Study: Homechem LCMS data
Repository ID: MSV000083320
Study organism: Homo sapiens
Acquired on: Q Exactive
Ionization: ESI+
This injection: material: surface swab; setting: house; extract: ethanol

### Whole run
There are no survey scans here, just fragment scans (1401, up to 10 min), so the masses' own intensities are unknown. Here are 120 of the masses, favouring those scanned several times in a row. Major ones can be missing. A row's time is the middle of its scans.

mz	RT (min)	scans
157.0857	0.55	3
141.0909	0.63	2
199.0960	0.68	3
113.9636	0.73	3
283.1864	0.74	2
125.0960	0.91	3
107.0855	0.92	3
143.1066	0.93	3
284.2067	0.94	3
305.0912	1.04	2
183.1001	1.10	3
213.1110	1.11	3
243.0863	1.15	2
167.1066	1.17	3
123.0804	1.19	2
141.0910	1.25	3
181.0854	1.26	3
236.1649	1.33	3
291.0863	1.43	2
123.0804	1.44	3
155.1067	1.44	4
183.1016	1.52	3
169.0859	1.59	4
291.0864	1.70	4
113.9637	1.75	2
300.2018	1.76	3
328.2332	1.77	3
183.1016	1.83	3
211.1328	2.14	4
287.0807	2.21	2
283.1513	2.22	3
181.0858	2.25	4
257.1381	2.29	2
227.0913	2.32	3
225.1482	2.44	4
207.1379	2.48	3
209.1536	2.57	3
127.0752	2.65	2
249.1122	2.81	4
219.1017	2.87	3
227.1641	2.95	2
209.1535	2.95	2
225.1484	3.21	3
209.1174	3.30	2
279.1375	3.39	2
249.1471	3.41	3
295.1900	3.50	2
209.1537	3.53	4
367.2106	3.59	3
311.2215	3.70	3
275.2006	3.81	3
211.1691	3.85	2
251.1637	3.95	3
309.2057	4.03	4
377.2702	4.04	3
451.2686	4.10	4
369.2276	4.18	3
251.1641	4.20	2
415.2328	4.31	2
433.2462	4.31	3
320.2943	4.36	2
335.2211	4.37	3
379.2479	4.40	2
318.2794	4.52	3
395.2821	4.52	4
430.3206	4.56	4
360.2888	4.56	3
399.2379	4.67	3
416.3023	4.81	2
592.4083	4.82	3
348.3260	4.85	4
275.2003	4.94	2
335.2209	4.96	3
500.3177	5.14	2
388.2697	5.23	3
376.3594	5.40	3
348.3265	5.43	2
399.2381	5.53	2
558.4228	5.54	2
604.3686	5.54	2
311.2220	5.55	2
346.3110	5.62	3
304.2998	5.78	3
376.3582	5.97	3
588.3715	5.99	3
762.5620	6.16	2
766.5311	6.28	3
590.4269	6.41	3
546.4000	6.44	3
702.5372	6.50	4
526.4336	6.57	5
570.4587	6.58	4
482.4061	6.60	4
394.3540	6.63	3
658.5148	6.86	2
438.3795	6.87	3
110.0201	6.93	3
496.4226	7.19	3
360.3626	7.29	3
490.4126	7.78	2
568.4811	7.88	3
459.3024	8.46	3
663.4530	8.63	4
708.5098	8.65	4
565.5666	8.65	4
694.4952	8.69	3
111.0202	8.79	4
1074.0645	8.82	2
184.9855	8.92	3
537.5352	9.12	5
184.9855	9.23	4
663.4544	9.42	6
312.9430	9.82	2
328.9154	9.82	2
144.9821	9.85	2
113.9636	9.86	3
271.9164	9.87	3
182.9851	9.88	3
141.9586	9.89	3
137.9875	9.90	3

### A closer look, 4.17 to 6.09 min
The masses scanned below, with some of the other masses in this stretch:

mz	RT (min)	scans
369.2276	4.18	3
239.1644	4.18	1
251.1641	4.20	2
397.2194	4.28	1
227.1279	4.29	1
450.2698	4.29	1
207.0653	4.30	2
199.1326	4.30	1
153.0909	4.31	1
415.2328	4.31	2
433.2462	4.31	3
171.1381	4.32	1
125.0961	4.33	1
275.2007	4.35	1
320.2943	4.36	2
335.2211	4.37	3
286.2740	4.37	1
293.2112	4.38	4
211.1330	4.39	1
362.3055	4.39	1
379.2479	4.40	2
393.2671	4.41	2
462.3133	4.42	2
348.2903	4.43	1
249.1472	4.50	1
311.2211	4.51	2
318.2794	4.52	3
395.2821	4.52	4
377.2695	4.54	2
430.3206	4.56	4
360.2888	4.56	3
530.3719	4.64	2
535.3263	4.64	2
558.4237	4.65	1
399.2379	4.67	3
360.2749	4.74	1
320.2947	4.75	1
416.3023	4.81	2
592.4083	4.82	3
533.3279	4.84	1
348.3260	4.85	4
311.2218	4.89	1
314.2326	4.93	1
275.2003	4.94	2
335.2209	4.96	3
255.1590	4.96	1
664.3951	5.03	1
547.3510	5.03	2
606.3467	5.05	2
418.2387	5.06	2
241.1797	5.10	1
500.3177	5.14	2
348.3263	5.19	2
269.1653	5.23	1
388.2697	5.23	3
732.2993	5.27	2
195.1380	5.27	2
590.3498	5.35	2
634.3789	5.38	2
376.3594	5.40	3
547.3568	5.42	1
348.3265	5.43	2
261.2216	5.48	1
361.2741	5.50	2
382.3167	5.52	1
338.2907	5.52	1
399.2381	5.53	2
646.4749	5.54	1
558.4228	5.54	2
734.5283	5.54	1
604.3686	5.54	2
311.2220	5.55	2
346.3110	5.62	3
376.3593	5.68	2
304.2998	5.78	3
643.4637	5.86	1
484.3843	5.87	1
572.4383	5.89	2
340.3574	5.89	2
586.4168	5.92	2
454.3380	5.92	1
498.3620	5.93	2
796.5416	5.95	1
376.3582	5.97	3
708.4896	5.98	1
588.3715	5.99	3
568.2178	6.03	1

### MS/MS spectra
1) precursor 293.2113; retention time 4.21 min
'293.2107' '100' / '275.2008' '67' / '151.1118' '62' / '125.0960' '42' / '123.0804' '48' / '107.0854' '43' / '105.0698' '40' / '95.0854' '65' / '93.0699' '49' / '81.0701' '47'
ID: Ion formula C18H29O3+; adduct and structure open.
Annotated peaks:
81.0701: C6H9+
93.0699: C7H9+
95.0854: C7H11+
105.0698: C8H9+
107.0854: C8H11+
123.0804: C8H11O+
125.0960: C8H13O+
151.1118: C10H15O+
275.2008: C18H27O2+ (H2O lost)
293.2107: C18H29O3+ precursor

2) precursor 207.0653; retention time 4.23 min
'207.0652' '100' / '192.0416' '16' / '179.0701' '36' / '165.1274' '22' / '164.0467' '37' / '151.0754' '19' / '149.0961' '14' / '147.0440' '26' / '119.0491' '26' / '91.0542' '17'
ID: Ion formula C11H11O4+; adduct and structure open.
Annotated peaks:
91.0542: C7H7+
119.0491: C8H7O+ (C3H4O3 lost)
147.0440: C9H7O2+ (C2H4O2 lost)
151.0754: C9H11O2+ (C2O2 lost)
164.0467: C9H8O3+•
179.0701: C10H11O3+ (CO lost)
192.0416: C10H8O4+•
207.0652: C11H11O4+ precursor

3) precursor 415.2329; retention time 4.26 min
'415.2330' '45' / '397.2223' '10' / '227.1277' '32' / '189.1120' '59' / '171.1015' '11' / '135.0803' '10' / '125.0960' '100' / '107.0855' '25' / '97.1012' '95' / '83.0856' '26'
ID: Ion formula C21H35O8+; adduct and structure open.
Annotated peaks:
83.0856: C6H11+
97.1012: C7H13+
107.0855: C8H11+
125.0960: C8H13O+
135.0803: C9H11O+
171.1015: C9H15O3+
189.1120: C9H17O4+
227.1277: C12H19O4+
397.2223: C21H33O7+ (H2O lost)
415.2330: C21H35O8+ precursor

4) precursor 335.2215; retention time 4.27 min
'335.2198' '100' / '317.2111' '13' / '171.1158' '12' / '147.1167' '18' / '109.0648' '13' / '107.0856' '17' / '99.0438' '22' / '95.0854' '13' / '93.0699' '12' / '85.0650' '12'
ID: Ion formula C20H31O4+; adduct and structure open.
Annotated peaks:
85.0650: C5H9O+
93.0699: C7H9+
95.0854: C7H11+
99.0438: C5H7O2+
107.0856: C8H11+
109.0648: C7H9O+
147.1167: C11H15+
171.1158: C13H15+
317.2111: C20H29O3+ (H2O lost)
335.2198: C20H31O4+ precursor

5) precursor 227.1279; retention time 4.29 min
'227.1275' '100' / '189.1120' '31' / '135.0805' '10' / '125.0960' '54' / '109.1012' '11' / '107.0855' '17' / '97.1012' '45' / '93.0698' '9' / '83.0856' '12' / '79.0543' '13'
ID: Ion formula C12H19O4+; adduct and structure open. Possibly formed in the source.
Annotated peaks:
79.0543: C6H7+
83.0856: C6H11+
93.0698: C7H9+
97.1012: C7H13+
107.0855: C8H11+
109.1012: C8H13+
125.0960: C8H13O+
135.0805: C9H11O+ (C3H8O3 lost)
189.1120: C9H17O4+ (C3H2 lost)
227.1275: C12H19O4+ precursor

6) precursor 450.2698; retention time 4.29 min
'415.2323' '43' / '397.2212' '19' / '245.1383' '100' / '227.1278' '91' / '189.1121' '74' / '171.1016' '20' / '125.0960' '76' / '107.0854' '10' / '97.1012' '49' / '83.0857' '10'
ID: Best ion formula, uncertain: C21H40NO9+.
Annotated peaks:
83.0857: C6H11+
97.1012: C7H13+
107.0854: C8H11+
125.0960: C8H13O+
171.1016: C9H15O3+
189.1121: C9H17O4+
227.1278: C12H19O4+
245.1383: C12H21O5+
397.2212: C21H33O7+ (2 H2O + NH3 lost)
415.2323: C21H35O8+ (H2O + NH3 lost)

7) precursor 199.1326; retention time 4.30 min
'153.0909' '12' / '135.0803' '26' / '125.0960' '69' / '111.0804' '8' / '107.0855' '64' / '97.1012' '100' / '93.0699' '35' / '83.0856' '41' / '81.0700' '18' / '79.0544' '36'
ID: Ion formula C11H19O3+; adduct and structure open.
Annotated peaks:
79.0544: C6H7+
81.0700: C6H9+
83.0856: C6H11+
93.0699: C7H9+
97.1012: C7H13+
107.0855: C8H11+ (C3H8O3 lost)
111.0804: C7H11O+ (C4H8O2 lost)
125.0960: C8H13O+ (C3H6O2 lost)
135.0803: C9H11O+
153.0909: C9H13O2+ (C2H6O lost)
Possible structures for C11H20O4 [M+H-H2O]+ (probability):
azelaic acid monoethyl ester, CCOC(=O)CCCCCCCC(=O)O: 30%
other: 70%

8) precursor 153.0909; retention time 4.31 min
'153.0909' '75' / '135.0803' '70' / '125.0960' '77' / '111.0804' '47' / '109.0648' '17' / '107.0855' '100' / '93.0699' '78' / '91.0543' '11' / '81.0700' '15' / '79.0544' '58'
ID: Ion formula C9H13O2+; adduct and structure open.
Annotated peaks:
79.0544: C6H7+ (C3H6O2 lost)
81.0700: C6H9+ (C3H4O2 lost)
91.0543: C7H7+ (C2H6O2 lost)
93.0699: C7H9+ (C2H4O2 lost)
107.0855: C8H11+ (CH2O2 lost)
109.0648: C7H9O+ (C2H4O lost)
111.0804: C7H11O+ (C2H2O lost)
125.0960: C8H13O+ (CO lost)
135.0803: C9H11O+ (H2O lost)
153.0909: C9H13O2+ precursor

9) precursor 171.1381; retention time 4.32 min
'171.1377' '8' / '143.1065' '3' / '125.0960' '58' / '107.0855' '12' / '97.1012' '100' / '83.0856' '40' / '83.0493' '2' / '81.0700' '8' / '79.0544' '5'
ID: Ion formula C10H19O2+; adduct and structure open. Class: Fatty Acyls.
Annotated peaks:
79.0544: C6H7+
81.0700: C6H9+ (C4H10O2 lost)
83.0856: C6H11+ (C4H8O2 lost)
97.1012: C7H13+ (C3H6O2 lost)
107.0855: C8H11+
125.0960: C8H13O+ (C2H6O lost)
171.1377: C10H19O2+ precursor

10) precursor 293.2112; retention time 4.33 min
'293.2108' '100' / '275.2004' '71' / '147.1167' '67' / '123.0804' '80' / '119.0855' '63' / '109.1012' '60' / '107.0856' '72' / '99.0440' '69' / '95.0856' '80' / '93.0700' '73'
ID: Ion formula C18H29O3+; adduct and structure open.
Annotated peaks:
93.0700: C7H9+
95.0856: C7H11+
99.0440: C5H7O2+
107.0856: C8H11+
109.1012: C8H13+
119.0855: C9H11+
123.0804: C8H11O+
147.1167: C11H15+
275.2004: C18H27O2+ (H2O lost)
293.2108: C18H29O3+ precursor

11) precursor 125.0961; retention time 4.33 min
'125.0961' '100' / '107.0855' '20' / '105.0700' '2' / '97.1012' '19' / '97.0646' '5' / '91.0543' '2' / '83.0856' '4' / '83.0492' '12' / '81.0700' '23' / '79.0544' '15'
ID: Ion formula C8H13O+; adduct and structure open. Possibly formed in the source.
Annotated peaks:
79.0544: C6H7+ (C2H6O lost)
81.0700: C6H9+ (C2H4O lost)
83.0492: C5H7O+ (C3H6 lost)
83.0856: C6H11+ (C2H2O lost)
91.0543: C7H7+
97.0646: C6H9O+ (C2H4 lost)
97.1012: C7H13+ (CO lost)
107.0855: C8H11+ (H2O lost)
125.0961: C8H13O+ precursor

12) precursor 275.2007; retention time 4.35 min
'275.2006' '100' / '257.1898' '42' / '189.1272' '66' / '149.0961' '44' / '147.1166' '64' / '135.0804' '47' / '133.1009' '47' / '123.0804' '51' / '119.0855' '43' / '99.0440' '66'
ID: Ion formula C18H27O2+; adduct and structure open.
Annotated peaks:
99.0440: C5H7O2+
119.0855: C9H11+
123.0804: C8H11O+
133.1009: C10H13+
135.0804: C9H11O+
147.1166: C11H15+
149.0961: C10H13O+
189.1272: C13H17O+ (C5H10O lost)
257.1898: C18H25O+ (H2O lost)
275.2006: C18H27O2+ precursor

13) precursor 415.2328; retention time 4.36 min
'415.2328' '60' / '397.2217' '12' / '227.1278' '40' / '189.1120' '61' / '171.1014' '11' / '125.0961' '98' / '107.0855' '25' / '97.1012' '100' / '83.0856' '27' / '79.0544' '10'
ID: Ion formula C21H35O8+; adduct and structure open.
Annotated peaks:
79.0544: C6H7+
83.0856: C6H11+
97.1012: C7H13+
107.0855: C8H11+
125.0961: C8H13O+
171.1014: C9H15O3+
189.1120: C9H17O4+
227.1278: C12H19O4+
397.2217: C21H33O7+ (H2O lost)
415.2328: C21H35O8+ precursor

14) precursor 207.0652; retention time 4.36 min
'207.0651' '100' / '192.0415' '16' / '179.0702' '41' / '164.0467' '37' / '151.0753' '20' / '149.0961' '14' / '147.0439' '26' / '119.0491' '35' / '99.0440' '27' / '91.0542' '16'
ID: Ion formula C11H11O4+; adduct and structure open.
Annotated peaks:
91.0542: C7H7+
99.0440: C5H7O2+
119.0491: C8H7O+ (C3H4O3 lost)
147.0439: C9H7O2+ (C2H4O2 lost)
151.0753: C9H11O2+ (C2O2 lost)
164.0467: C9H8O3+•
179.0702: C10H11O3+ (CO lost)
192.0415: C10H8O4+•
207.0651: C11H11O4+ precursor

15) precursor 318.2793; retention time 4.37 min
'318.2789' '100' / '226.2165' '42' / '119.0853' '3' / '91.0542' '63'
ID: Ion formula C21H36NO+; adduct and structure open.
Annotated peaks:
91.0542: C7H7+
119.0853: C9H11+
226.2165: C14H28NO+ (C7H8 lost)
318.2789: C21H36NO+ precursor

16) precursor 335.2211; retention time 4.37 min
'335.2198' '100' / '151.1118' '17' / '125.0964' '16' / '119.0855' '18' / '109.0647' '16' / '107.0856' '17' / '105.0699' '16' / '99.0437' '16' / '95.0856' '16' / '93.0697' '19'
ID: Ion formula C20H31O4+; adduct and structure open.
Annotated peaks:
93.0697: C7H9+
95.0856: C7H11+
99.0437: C5H7O2+
105.0699: C8H9+
107.0856: C8H11+
109.0647: C7H9O+
119.0855: C9H11+
125.0964: C8H13O+
151.1118: C10H15O+
335.2198: C20H31O4+ precursor

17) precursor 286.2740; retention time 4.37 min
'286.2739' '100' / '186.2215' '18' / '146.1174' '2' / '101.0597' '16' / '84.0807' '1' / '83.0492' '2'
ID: Ion C17H36NO2+, likely [M]+ of C17H36NO2; structure open.
Annotated peaks:
83.0492: C5H7O+
84.0807: C5H10N+
101.0597: C5H9O2+
146.1174: C7H16NO2+
186.2215: C12H28N+
286.2739: C17H36NO2+ precursor
Possible structures for C17H36NO2 [M]+ (probability):
CCCCCCCCCC[N+](C)(C)CCCCC(=O)O (in silico): 19%
other: 81%

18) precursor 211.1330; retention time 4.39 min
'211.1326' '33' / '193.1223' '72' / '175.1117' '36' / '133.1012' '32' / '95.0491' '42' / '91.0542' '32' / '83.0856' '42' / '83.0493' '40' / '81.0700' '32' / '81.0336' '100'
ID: Ion formula C12H19O3+; adduct and structure open.
Annotated peaks:
81.0336: C5H5O+
81.0700: C6H9+
83.0493: C5H7O+
83.0856: C6H11+
91.0542: C7H7+
95.0491: C6H7O+
133.1012: C10H13+ (C2H6O3 lost)
175.1117: C12H15O+ (2 H2O lost)
193.1223: C12H17O2+ (H2O lost)
211.1326: C12H19O3+ precursor
Possible structures for C12H18O3 [M+H]+ (probability):
2-furan-octanoic acid, O=C(O)CCCCCCCc1ccco1: 47%
other: 53%

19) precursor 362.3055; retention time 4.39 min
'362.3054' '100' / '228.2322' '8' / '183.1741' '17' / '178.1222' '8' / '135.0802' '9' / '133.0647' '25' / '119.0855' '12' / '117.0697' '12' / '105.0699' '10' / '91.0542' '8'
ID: Best ion formula, uncertain: C23H40NO2+.
Annotated peaks:
91.0542: C7H7+
105.0699: C8H9+
117.0697: C9H9+
119.0855: C9H11+
133.0647: C9H9O+
135.0802: C9H11O+
178.1222: C11H16NO+
183.1741: C12H23O+
228.2322: C14H30NO+
362.3054: C23H40NO2+ precursor

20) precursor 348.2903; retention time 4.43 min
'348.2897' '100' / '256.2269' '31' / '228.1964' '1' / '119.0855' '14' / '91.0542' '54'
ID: Ion formula C22H38NO2+; adduct and structure open.
Annotated peaks:
91.0542: C7H7+
119.0855: C9H11+
256.2269: C15H30NO2+ (C7H8 lost)
348.2897: C22H38NO2+ precursor

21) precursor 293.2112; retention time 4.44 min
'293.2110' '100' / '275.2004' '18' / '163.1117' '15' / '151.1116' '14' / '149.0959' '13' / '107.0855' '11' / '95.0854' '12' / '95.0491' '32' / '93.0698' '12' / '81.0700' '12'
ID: Ion formula C18H29O3+; adduct and structure open.
Annotated peaks:
81.0700: C6H9+
93.0698: C7H9+
95.0491: C6H7O+
95.0854: C7H11+
107.0855: C8H11+
149.0959: C10H13O+
151.1116: C10H15O+
163.1117: C11H15O+
275.2004: C18H27O2+ (H2O lost)
293.2110: C18H29O3+ precursor

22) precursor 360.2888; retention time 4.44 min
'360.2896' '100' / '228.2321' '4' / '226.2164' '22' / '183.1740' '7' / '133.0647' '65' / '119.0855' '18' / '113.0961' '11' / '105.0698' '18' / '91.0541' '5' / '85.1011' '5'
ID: Ion formula C23H38NO2+; adduct and structure open.
Annotated peaks:
85.1011: C6H13+
91.0541: C7H7+
105.0698: C8H9+
113.0961: C7H13O+
119.0855: C9H11+
133.0647: C9H9O+
183.1740: C12H23O+
226.2164: C14H28NO+
228.2321: C14H30NO+
360.2896: C23H38NO2+ precursor

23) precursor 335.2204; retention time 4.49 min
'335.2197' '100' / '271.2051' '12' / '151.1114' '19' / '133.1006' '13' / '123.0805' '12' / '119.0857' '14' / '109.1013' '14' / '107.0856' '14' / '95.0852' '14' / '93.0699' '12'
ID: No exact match. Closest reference: 6-Oxocativic acid, CC1=CC(=O)C2C(C)(C)CCCC2(C)C1CCC(C)CC(=O)O ([M+H]+ 321.2424), shifted by +13.9793 (+O -H2). 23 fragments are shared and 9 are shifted. Ion C20H31O4+, neutral C20H30O4. The link is tentative.
Annotated peaks:
93.0699: C7H9+
95.0852: C7H11+
107.0856: C8H11+
109.1013: C8H13+
119.0857: C9H11+
123.0805: C8H11O+
133.1006: C10H13+
151.1114: C10H15O+
271.2051: C19H27O+ (CH2O2 + H2O lost)
335.2197: C20H31O4+ precursor

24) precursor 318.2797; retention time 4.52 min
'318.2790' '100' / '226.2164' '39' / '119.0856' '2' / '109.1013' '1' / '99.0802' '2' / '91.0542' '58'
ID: Ion C21H36NO+, likely [M]+ of C21H36NO; structure open.
Annotated peaks:
91.0542: C7H7+
226.2164: C14H28NO+ (C7H8 lost)
318.2790: C21H36NO+ precursor
Possible structures for C21H36NO [M]+ (probability):
CC(=O)CCCCCCCCCC[N+](C)(C)Cc1ccccc1 (in silico): 23%
other: 77%

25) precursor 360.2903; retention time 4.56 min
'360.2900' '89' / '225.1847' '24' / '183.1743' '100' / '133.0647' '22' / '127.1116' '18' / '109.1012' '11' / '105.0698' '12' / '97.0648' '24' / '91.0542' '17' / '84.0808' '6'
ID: Ion formula C23H38NO2+; adduct and structure open.
Annotated peaks:
84.0808: C5H10N+
91.0542: C7H7+
97.0648: C6H9O+
105.0698: C8H9+
109.1012: C8H13+
127.1116: C8H15O+
133.0647: C9H9O+
183.1743: C12H23O+
225.1847: C14H25O2+
360.2900: C23H38NO2+ precursor

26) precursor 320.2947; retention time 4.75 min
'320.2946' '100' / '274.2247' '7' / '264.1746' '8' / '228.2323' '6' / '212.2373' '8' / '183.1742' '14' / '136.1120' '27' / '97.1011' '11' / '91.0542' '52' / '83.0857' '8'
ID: Ion formula C21H38NO+; adduct and structure open. Class: Benzene and substituted derivatives.
Annotated peaks:
83.0857: C6H11+
91.0542: C7H7+
97.1011: C7H13+
136.1120: C9H14N+
183.1742: C12H23O+
212.2373: C14H30N+
228.2323: C14H30NO+ (C7H8 lost)
320.2946: C21H38NO+ precursor

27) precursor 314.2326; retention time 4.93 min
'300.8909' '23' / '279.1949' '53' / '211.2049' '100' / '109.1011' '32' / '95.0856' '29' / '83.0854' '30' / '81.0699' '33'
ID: Ion formula C17H32NO4+; adduct and structure open.
Annotated peaks:
81.0699: C6H9+
83.0854: C6H11+
95.0856: C7H11+
109.1011: C8H13+
211.2049: C14H27O+
279.1949: C17H27O3+ (H2O + NH3 lost)

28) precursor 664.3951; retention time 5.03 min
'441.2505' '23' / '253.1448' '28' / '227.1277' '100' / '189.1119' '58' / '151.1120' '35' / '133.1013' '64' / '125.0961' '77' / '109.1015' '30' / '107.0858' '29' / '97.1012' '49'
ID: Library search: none. Ranked ion formulas (unconfirmed): C38H54N3O7+, score 0.19. Low-mass fragments fit 151.1120 C10H15O+, 133.1013 C10H13+, 125.0961 C8H13O+, 109.1015 C8H13+, 107.0858 C8H11+, 97.1012 C7H13+.

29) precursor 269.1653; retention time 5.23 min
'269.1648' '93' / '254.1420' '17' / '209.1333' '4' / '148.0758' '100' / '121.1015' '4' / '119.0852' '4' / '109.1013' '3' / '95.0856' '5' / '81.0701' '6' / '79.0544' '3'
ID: [M+H]+ of C17H20N2O: Michler`s ketone, CN(C)c1ccc(C(=O)c2ccc(N(C)C)cc2)cc1.
Annotated peaks:
81.0701: C6H9+
95.0856: C7H11+
121.1015: C9H13+
148.0758: C9H10NO+
209.1333: C16H17+ (CH4N2O lost)
254.1420: C16H18N2O+•
269.1648: C17H21N2O+ precursor
Possible structures for C17H20N2O [M+H]+ (probability):
Michler`s ketone, CN(C)c1ccc(C(=O)c2ccc(N(C)C)cc2)cc1: 92%
other: 8%

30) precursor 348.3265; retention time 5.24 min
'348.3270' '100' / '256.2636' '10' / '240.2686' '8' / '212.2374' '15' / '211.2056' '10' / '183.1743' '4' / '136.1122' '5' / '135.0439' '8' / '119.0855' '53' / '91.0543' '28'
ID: Best ion formula, uncertain: C23H42NO+.
Annotated peaks:
91.0543: C7H7+
119.0855: C9H11+
136.1122: C9H14N+
183.1743: C12H23O+
211.2056: C14H27O+
212.2374: C14H30N+
240.2686: C16H34N+
256.2636: C16H34NO+ (C7H8 lost)
348.3270: C23H42NO+ precursor

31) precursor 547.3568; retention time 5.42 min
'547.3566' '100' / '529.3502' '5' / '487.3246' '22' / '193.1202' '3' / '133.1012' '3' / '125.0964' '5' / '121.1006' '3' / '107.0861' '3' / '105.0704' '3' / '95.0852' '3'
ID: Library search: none. Formula: undetermined. Low-mass fragments fit 133.1012 C10H13+, 125.0964 C8H13O+, 121.1006 C9H13+, 107.0861 C8H11+, 105.0704 C8H9+, 95.0852 C7H11+.

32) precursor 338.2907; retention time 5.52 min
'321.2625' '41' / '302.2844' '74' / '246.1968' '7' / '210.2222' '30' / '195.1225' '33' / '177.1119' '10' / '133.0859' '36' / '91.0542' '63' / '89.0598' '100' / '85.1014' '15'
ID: Ion formula C17H40NO5+; adduct and structure open.
Annotated peaks:
85.1014: C6H13+
91.0542: C7H7+
195.1225: C8H19O5+
210.2222: C14H28N+
321.2625: C17H37O5+ (NH3 lost)

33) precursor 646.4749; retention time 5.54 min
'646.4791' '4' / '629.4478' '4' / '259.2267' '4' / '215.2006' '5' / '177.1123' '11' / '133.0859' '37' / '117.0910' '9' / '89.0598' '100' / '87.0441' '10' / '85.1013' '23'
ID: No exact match. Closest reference: Polidocanol, CCCCCCCCCCCCOCCOCCOCCOCCOCCOCCOCCOCCOCCO ([M+NH4]+ 600.4681), shifted by +46.0055 (+CH2O2). (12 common, 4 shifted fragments) Ion C31H68NO12+, neutral C31H64O12. Treat the relationship as a lead only.
Annotated peaks:
85.1013: C6H13+
87.0441: C4H7O2+
89.0598: C4H9O2+
117.0910: C6H13O2+
133.0859: C6H13O3+
177.1123: C8H17O4+
215.2006: C13H27O2+
259.2267: C15H31O3+
629.4478: C31H65O12+ (NH3 lost)
646.4791: C31H68NO12+ precursor

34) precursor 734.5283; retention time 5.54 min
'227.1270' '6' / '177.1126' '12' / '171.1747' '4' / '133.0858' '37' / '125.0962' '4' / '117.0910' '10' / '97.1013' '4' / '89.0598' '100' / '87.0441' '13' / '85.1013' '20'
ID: Ion C35H76NO14+, likely [M+NH4]+ of C35H72O14; structure open.
Annotated peaks:
85.1013: C6H13+
87.0441: C4H7O2+
89.0598: C4H9O2+
97.1013: C7H13+
117.0910: C6H13O2+
125.0962: C8H13O+
133.0858: C6H13O3+
177.1126: C8H17O4+
227.1270: C12H19O4+
Possible structures for C35H72O14 [M+NH4]+ (probability):
CCCCCCCCCOCCOCCOCCOCCOCCOCCOCCOCCOCCOCCOCCOCCOCCO: 48%
other: 52%

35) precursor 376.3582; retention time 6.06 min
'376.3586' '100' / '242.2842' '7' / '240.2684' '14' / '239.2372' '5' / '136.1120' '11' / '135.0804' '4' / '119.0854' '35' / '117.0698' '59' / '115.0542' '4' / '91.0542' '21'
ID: Ion formula C25H46NO+; adduct and structure open. A better scan would help confirm this.
Annotated peaks:
91.0542: C7H7+
115.0542: C9H7+
117.0698: C9H9+
119.0854: C9H11+
135.0804: C9H11O+
136.1120: C9H14N+
239.2372: C16H31O+
240.2684: C16H34N+
242.2842: C16H36N+
376.3586: C25H46NO+ precursor

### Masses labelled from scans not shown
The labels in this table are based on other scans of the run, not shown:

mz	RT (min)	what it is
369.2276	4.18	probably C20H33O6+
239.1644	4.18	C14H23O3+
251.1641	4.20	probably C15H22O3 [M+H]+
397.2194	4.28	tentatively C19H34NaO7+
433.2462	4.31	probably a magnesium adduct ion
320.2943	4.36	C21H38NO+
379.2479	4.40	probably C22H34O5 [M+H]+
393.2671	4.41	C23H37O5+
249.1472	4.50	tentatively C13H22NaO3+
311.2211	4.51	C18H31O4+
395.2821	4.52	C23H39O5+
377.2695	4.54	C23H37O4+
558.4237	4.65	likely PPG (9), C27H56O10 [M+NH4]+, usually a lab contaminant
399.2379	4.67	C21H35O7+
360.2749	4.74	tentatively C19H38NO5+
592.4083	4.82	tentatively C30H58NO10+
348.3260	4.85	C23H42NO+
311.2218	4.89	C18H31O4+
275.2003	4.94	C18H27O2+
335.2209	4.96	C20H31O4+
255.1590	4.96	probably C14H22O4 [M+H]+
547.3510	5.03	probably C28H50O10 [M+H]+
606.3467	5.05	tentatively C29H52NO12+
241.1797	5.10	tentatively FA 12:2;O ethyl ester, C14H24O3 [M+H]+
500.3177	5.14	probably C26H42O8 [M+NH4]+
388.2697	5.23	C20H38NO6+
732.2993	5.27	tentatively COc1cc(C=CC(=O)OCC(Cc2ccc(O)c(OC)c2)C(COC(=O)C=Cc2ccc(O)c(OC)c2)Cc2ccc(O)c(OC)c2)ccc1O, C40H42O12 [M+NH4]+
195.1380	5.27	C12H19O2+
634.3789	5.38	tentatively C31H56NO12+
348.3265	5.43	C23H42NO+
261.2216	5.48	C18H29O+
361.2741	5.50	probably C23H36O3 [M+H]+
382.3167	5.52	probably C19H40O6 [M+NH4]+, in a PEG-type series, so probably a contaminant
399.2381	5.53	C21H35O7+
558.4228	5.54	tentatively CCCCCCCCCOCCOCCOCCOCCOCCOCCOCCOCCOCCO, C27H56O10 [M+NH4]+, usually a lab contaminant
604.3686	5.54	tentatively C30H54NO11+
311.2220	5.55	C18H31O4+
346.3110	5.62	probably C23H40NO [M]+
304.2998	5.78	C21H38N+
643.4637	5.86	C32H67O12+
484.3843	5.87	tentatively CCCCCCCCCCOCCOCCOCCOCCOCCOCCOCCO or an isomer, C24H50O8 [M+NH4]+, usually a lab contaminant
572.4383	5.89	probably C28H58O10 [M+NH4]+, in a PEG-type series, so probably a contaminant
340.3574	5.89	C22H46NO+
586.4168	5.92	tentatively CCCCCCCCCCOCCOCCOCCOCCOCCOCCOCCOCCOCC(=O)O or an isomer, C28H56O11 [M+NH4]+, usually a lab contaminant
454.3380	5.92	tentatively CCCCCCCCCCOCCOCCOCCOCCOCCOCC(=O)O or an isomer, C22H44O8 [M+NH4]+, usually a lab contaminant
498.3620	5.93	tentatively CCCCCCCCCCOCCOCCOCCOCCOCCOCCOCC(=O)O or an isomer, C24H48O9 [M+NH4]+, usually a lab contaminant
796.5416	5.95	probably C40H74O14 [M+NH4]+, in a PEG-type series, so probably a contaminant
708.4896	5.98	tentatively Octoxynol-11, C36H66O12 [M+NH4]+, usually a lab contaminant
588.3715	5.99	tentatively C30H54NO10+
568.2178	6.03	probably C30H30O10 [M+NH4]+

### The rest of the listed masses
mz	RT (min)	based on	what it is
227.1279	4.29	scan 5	C12H19O4+
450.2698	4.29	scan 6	tentatively C21H40NO9+
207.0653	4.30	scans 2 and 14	C11H11O4+
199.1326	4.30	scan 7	C11H19O3+
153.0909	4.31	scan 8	C9H13O2+
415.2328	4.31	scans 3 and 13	C21H35O8+
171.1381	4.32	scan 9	C10H19O2+
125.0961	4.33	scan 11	C8H13O+
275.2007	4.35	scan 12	C18H27O2+
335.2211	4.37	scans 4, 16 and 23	probably C20H30O4 [M+H]+
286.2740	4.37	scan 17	probably C17H36NO2 [M]+
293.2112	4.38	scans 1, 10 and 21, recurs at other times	C18H29O3+ (perhaps background, or a peak's tail)
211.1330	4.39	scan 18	C12H19O3+
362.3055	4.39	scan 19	tentatively C23H40NO2+
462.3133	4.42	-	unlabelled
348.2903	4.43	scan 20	C22H38NO2+
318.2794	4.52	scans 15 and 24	probably C21H36NO [M]+
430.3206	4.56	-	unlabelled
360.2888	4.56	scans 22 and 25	C23H38NO2+
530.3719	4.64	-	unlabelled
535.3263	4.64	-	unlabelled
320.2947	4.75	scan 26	C21H38NO+
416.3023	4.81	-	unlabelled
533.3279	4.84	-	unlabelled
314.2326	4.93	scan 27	C17H32NO4+
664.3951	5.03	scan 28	unlabelled
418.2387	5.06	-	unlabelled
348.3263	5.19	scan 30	tentatively C23H42NO+
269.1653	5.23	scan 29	Michler`s ketone, C17H20N2O [M+H]+, usually a lab contaminant
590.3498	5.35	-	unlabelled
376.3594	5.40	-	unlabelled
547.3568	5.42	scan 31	unlabelled
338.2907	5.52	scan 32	C17H40NO5+, in a PEG-type series, so probably a contaminant
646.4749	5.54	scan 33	probably C31H64O12 [M+NH4]+, in a PEG-type series, so probably a contaminant
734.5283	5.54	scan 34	probably C35H72O14 [M+NH4]+, in a PEG-type series, so probably a contaminant
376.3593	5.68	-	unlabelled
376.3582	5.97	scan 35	probably C25H46NO+